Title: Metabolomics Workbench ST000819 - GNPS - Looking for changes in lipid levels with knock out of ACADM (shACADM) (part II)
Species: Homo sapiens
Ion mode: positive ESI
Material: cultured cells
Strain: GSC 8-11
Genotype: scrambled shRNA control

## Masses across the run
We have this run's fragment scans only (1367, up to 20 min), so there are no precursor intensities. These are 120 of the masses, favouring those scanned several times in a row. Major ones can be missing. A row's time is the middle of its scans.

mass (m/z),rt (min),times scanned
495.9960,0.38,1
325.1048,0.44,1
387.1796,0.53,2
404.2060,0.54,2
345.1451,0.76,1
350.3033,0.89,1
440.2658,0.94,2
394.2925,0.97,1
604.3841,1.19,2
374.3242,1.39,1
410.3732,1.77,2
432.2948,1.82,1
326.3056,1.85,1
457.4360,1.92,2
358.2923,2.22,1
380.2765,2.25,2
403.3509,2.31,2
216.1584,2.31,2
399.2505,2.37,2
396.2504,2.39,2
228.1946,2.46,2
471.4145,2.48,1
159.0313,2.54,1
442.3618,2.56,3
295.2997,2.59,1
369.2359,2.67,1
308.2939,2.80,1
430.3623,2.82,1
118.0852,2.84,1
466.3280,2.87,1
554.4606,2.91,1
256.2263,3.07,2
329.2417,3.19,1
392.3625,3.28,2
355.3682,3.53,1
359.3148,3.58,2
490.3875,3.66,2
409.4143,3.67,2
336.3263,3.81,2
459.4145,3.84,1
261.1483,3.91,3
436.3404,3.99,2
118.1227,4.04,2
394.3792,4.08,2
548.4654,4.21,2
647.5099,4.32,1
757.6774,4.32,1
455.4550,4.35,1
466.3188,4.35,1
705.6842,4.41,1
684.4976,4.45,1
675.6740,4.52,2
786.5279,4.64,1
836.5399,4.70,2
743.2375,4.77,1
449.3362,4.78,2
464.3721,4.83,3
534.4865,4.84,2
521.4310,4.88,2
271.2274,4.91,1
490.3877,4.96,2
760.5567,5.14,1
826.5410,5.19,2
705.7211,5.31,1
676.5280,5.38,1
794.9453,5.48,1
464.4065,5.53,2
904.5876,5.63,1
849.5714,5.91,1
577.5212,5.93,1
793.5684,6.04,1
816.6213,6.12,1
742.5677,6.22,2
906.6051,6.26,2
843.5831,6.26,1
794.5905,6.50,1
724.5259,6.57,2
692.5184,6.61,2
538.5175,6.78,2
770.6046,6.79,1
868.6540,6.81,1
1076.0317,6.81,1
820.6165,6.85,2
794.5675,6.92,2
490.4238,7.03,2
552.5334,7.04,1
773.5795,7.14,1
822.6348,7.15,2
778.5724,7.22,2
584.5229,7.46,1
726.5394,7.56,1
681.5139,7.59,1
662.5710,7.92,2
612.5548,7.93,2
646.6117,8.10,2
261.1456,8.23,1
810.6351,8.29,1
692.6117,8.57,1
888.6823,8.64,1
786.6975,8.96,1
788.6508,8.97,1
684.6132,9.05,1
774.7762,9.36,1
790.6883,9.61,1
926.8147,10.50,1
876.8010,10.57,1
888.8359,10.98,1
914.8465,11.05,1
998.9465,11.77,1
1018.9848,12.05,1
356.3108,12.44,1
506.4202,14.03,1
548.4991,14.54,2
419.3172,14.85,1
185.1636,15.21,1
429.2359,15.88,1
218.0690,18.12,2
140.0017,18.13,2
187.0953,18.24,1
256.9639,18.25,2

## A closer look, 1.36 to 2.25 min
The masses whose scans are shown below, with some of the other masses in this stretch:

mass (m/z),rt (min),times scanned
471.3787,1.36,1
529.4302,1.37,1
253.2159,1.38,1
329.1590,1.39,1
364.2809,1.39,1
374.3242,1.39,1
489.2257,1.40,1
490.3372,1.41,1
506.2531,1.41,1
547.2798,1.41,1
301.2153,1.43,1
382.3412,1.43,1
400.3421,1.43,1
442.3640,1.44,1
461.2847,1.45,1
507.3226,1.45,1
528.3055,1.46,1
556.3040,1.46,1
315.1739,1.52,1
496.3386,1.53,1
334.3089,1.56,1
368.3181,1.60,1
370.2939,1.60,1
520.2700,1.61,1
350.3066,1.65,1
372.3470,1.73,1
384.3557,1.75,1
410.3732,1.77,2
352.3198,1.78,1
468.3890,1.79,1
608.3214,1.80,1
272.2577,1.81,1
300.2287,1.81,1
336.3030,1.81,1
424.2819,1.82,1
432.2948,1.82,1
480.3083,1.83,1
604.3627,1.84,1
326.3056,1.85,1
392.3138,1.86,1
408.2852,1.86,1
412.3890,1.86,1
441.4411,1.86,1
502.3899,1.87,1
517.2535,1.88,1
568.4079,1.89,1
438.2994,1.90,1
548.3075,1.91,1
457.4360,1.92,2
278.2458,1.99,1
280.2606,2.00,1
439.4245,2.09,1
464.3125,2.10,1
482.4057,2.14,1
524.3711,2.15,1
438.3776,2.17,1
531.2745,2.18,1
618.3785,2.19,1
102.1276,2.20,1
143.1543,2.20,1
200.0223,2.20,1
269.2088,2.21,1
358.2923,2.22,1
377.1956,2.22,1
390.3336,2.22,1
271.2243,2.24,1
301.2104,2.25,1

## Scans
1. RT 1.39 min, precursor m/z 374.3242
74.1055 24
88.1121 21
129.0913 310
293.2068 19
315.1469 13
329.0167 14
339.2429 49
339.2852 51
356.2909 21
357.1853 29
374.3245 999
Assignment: Small ions: 129.0913 C7H13O2+, 88.1121 C5H14N+. Ranked ion formulas (unconfirmed): C21H44NO4+, score 0.22.

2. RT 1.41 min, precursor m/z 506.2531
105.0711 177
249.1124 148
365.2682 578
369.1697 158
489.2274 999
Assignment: Ion formula probably C30H36NO6+.
Peak assignments: 249.1124 = C14H17O4+; 369.1697 = C22H25O5+; 489.2274 = C30H33O6+ (loss of NH3)

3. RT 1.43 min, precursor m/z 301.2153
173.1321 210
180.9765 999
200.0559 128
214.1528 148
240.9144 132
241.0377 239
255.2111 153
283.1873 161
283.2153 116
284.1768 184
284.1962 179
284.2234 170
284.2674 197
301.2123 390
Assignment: Ion formula probably C20H29O2+.

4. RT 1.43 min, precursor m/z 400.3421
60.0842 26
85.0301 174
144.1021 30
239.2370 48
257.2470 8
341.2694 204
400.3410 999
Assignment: The ion is C23H46NO4+.
Peak assignments: 144.1021 = C7H14NO2+; 239.2370 = C16H31O+; 257.2470 = C16H33O2+; 341.2694 = C20H37O4+ (loss of C3H9N); 400.3410 = C23H46NO4+ precursor

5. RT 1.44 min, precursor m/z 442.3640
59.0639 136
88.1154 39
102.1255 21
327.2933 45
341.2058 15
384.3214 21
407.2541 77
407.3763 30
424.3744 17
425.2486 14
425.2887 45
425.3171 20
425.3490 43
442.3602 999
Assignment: Unassigned.

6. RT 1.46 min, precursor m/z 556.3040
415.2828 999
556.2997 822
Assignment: Ion formula probably C28H47NO8P+. Class: Glycerophospholipids.
Peak assignments: 415.2828 = C26H39O4+; 556.2997 = C28H47NO8P+ precursor

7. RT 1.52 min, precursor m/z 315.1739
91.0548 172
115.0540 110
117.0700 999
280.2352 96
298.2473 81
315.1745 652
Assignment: Ranked ion formulas (unconfirmed): C23H23O+, score 0.87. Assuming C23H23O+: assigned ions: 117.0700 C9H9+, 115.0540 C9H7+, 91.0548 C7H7+.

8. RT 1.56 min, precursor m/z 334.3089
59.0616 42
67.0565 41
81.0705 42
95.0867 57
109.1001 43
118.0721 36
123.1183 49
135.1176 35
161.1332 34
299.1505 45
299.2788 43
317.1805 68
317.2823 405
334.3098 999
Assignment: The ion is C22H40NO+.
Peak assignments: 81.0705 = C6H9+; 109.1001 = C8H13+; 135.1176 = C10H15+; 161.1332 = C12H17+; 317.2823 = C22H37O+ (loss of NH3); 334.3098 = C22H40NO+ precursor

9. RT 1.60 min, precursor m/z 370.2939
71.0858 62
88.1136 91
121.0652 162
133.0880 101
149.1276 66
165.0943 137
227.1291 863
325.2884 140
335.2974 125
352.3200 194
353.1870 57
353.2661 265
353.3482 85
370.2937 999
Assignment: The ion is C21H40NO4+. A better scan would help confirm this.

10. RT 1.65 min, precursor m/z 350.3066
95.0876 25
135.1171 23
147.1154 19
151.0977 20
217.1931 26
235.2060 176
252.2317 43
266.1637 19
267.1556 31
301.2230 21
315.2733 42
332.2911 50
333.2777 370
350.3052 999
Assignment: The ion is C22H40NO2+. A better scan would help confirm this.
Peak assignments: 135.1171 = C10H15+; 235.2060 = C16H27O+; 252.2317 = C16H30NO+ (loss of C6H10O); 333.2777 = C22H37O2+ (loss of NH3); 350.3052 = C22H40NO2+ precursor

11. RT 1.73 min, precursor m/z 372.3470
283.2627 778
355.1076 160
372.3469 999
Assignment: Tentatively 2-hexadecanoyloxyethyl-(2-hydroxyethyl)-dimethylazanium, CCCCCCCCCCCCCCCC(=O)OCC[N+](C)(C)CCO or a related isomer (C22H46NO3, [M]+). A better scan would help confirm this.
Peak assignments: 283.2627 = C18H35O2+ (loss of C4H11NO); 372.3469 = C22H46NO3+ precursor

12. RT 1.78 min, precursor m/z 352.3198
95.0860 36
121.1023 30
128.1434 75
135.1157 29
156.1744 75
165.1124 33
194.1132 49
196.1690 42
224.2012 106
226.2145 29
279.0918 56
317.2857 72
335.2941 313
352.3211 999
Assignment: A weak lead: NAE 20:2, C22H41NO2, [M+H]+.
Peak assignments: 95.0860 = C7H11+; 128.1434 = C8H18N+; 135.1157 = C10H15+; 156.1744 = C10H22N+; 196.1690 = C12H22NO+; 224.2012 = C14H26NO+; 335.2941 = C22H39O2+ (loss of NH3); 352.3211 = C22H42NO2+ precursor

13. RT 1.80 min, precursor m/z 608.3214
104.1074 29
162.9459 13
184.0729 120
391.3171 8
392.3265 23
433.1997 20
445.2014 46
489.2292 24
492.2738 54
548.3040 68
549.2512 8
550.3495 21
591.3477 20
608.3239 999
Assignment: Small ions: 104.1074 C5H14NO+. Possible markers: 104.1074 (choline). Ranked ion formulas (unconfirmed): C30H51NNaO8S+, score 0.34.

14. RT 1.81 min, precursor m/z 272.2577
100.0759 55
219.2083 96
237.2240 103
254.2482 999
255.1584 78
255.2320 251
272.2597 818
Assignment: Neutral losses: NH3 to 255.2320, H2O to 254.2482. Ranked ion formulas (unconfirmed): C16H34NO2+, score 0.97. If right, neutral C16H33NO2, [M+H]+. Assuming C16H34NO2+: peaks explained: 255.2320 C16H31O2+, 254.2482 C16H32NO+, 100.0759 C5H10NO+.

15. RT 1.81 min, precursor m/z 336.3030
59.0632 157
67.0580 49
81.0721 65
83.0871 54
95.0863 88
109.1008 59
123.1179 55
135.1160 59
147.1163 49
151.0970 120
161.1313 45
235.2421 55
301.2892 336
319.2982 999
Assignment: Small ions: 135.1160 C10H15+, 109.1008 C8H13+.

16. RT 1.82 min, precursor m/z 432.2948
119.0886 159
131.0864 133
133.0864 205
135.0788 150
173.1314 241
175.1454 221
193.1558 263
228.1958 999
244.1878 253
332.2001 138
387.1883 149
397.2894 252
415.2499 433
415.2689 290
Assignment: Neutral losses: NH3 to 415.2689. Small ions: 173.1314 C13H17+, 133.0864 C6H13O3+. Possible markers: 133.0864 (polyethylene glycol unit).

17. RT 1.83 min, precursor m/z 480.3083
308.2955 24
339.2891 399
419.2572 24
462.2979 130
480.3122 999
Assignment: Level 3: LPE 18:1 | C23H46NO7P | [M+H]+.
Peak assignments: 308.2955 = C20H38NO+; 339.2891 = C21H39O3+; 419.2572 = C21H40O6P+ (loss of C2H7NO); 462.2979 = C23H45NO6P+ (loss of H2O); 480.3122 = C23H47NO7P+ precursor

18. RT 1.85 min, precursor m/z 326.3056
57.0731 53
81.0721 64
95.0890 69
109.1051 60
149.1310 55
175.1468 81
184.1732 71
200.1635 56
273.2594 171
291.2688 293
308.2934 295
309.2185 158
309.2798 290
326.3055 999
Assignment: The ion is C20H40NO2+.

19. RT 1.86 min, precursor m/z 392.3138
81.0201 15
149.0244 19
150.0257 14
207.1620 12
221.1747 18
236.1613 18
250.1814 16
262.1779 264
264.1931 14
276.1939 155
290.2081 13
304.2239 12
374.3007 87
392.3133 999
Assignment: Ion formula probably C22H43NNaO3+. Another ion of the same compound would help confirm this.
Peak assignments: 236.1613 = C12H23NNaO2+; 262.1779 = C14H25NNaO2+; 264.1931 = C14H27NNaO2+; 276.1939 = C15H27NNaO2+; 290.2081 = C16H29NNaO2+; 304.2239 = C17H31NNaO2+ (loss of C5H12O); 374.3007 = C22H41NNaO2+ (loss of H2O); 392.3133 = C22H43NNaO3+ precursor

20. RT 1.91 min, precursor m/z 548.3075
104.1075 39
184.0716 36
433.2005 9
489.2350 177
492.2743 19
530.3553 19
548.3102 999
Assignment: Neutral losses: C3H9N to 489.2350. Small ions: 104.1075 C5H14NO+. Possible markers: 104.1075 (choline).

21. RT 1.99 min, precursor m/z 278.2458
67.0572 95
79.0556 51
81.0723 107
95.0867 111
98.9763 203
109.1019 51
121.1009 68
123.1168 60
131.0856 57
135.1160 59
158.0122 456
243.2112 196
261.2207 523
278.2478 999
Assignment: Ion formula probably C18H32NO+.

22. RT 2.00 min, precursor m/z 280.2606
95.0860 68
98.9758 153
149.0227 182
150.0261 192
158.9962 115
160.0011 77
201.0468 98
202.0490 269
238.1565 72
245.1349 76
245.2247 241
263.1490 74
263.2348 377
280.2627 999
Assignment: Ion formula probably C18H34NO+.

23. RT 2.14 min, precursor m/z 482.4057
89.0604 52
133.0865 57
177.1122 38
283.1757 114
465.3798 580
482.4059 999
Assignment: Likely formula C25H52O7 ([M+NH4]+, ion C25H56NO7+). Class: Organooxygen compounds.
Peak assignments: 283.1757 = C12H27O7+; 465.3798 = C25H53O7+ (loss of NH3); 482.4059 = C25H56NO7+ precursor
Possible structures for C25H52O7 [M+NH4]+ (probability): CCCCCCCCCCCCCOCCOCCOCCOCCOCCOCCO 0.33; CC(C)CCCCCCCCCCOCCOCCOCCOCCOCCOCCO 0.15; none of these 0.52

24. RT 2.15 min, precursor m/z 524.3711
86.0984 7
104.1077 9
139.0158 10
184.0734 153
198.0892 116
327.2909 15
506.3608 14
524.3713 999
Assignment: Lipid: LPC 18:0 (C26H54NO7P, [M+H]+).
Peak assignments: 104.1077 = C5H14NO+; 139.0158 = C3H8O4P+; 184.0734 = C5H15NO4P+; 198.0892 = C6H17NO4P+; 327.2909 = C23H37N+•; 506.3608 = C26H53NO6P+ (loss of H2O); 524.3713 = C26H55NO7P+ precursor

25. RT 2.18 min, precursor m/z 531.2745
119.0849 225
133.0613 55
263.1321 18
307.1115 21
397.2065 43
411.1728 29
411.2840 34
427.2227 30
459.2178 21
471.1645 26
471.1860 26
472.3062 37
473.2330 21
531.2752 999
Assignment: Ion formula probably C33H39O6+. Another ion of the same compound would help confirm this.

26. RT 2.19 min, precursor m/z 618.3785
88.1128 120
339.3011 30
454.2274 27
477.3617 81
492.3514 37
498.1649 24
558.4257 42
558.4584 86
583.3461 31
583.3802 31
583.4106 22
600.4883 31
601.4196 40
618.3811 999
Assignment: Neutral losses: C2H8NO4P to 477.3617. Small ions: 88.1128 C5H14N+.

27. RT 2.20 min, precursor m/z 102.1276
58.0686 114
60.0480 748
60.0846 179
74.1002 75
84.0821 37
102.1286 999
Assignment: Ion formula probably C6H16N+.

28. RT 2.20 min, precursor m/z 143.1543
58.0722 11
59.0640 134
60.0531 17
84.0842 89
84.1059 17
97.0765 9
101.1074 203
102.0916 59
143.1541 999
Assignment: Likely formula C8H18N2 ([M+H]+, ion C8H19N2+).

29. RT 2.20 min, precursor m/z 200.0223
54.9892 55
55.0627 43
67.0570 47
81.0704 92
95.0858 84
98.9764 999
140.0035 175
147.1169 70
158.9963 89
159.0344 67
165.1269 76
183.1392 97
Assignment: Likely calcium adduct ion: CaC6H10NO4+.

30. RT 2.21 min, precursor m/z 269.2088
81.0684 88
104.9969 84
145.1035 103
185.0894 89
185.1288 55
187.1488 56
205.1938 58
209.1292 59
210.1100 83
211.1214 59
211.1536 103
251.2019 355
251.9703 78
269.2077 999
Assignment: Neutral losses: CH2O2 + H2O to 205.1938.

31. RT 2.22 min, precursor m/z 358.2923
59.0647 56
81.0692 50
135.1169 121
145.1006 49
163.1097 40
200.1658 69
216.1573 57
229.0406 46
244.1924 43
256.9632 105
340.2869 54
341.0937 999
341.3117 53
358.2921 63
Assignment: Small ions: 135.1169 C10H15+, 81.0692 C6H9+.

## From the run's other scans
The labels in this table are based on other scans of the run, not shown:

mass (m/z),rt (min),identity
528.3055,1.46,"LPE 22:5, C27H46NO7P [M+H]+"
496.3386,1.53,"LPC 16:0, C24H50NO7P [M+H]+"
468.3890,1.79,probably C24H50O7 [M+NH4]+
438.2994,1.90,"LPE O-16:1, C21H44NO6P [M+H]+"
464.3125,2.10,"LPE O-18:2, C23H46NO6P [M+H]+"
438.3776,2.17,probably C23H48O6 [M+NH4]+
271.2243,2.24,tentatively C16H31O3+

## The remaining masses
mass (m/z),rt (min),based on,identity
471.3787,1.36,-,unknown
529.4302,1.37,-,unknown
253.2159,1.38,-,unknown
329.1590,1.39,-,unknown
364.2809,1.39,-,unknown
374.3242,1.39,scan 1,unknown
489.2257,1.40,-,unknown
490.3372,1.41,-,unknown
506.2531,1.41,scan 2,tentatively C30H36NO6+
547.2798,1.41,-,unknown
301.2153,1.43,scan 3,tentatively C20H29O2+
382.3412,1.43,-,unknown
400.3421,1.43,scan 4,C23H46NO4+
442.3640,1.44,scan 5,unknown
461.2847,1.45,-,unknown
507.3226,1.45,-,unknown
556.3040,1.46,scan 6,tentatively C28H47NO8P+
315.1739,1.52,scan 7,unknown
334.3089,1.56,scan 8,C22H40NO+
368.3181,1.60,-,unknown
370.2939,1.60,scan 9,probably C21H40NO4+
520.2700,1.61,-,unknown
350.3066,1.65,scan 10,probably C22H40NO2+
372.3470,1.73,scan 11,"tentatively 2-hexadecanoyloxyethyl-(2-hydroxyethyl)-dimethylazanium or an isomer, C22H46NO3 [M]+"
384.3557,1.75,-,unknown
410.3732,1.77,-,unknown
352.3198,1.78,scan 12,"tentatively NAE 20:2, C22H41NO2 [M+H]+"
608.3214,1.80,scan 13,unknown
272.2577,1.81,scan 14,unknown
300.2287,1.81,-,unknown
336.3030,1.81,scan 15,unknown
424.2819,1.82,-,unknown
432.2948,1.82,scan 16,unknown
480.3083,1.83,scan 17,"LPE 18:1, C23H46NO7P [M+H]+"
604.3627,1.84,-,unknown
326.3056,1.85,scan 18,probably C20H40NO2+
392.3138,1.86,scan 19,tentatively C22H43NNaO3+
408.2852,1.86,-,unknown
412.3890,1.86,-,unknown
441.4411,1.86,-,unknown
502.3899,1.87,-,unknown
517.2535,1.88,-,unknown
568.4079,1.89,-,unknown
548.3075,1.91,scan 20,unknown
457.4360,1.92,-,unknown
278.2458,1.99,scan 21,tentatively C18H32NO+
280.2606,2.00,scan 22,tentatively C18H34NO+
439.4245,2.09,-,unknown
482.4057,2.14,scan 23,probably C25H52O7 [M+NH4]+
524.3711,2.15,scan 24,"LPC 18:0, C26H54NO7P [M+H]+"
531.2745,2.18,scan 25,tentatively C33H39O6+
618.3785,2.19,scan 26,unknown
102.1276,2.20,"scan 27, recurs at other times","tentatively C6H16N+ (perhaps background, or a peak's tail)"
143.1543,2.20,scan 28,probably C8H18N2 [M+H]+
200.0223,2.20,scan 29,probably a calcium adduct ion
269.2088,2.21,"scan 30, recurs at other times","unknown (perhaps background, or a peak's tail)"
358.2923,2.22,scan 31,unknown
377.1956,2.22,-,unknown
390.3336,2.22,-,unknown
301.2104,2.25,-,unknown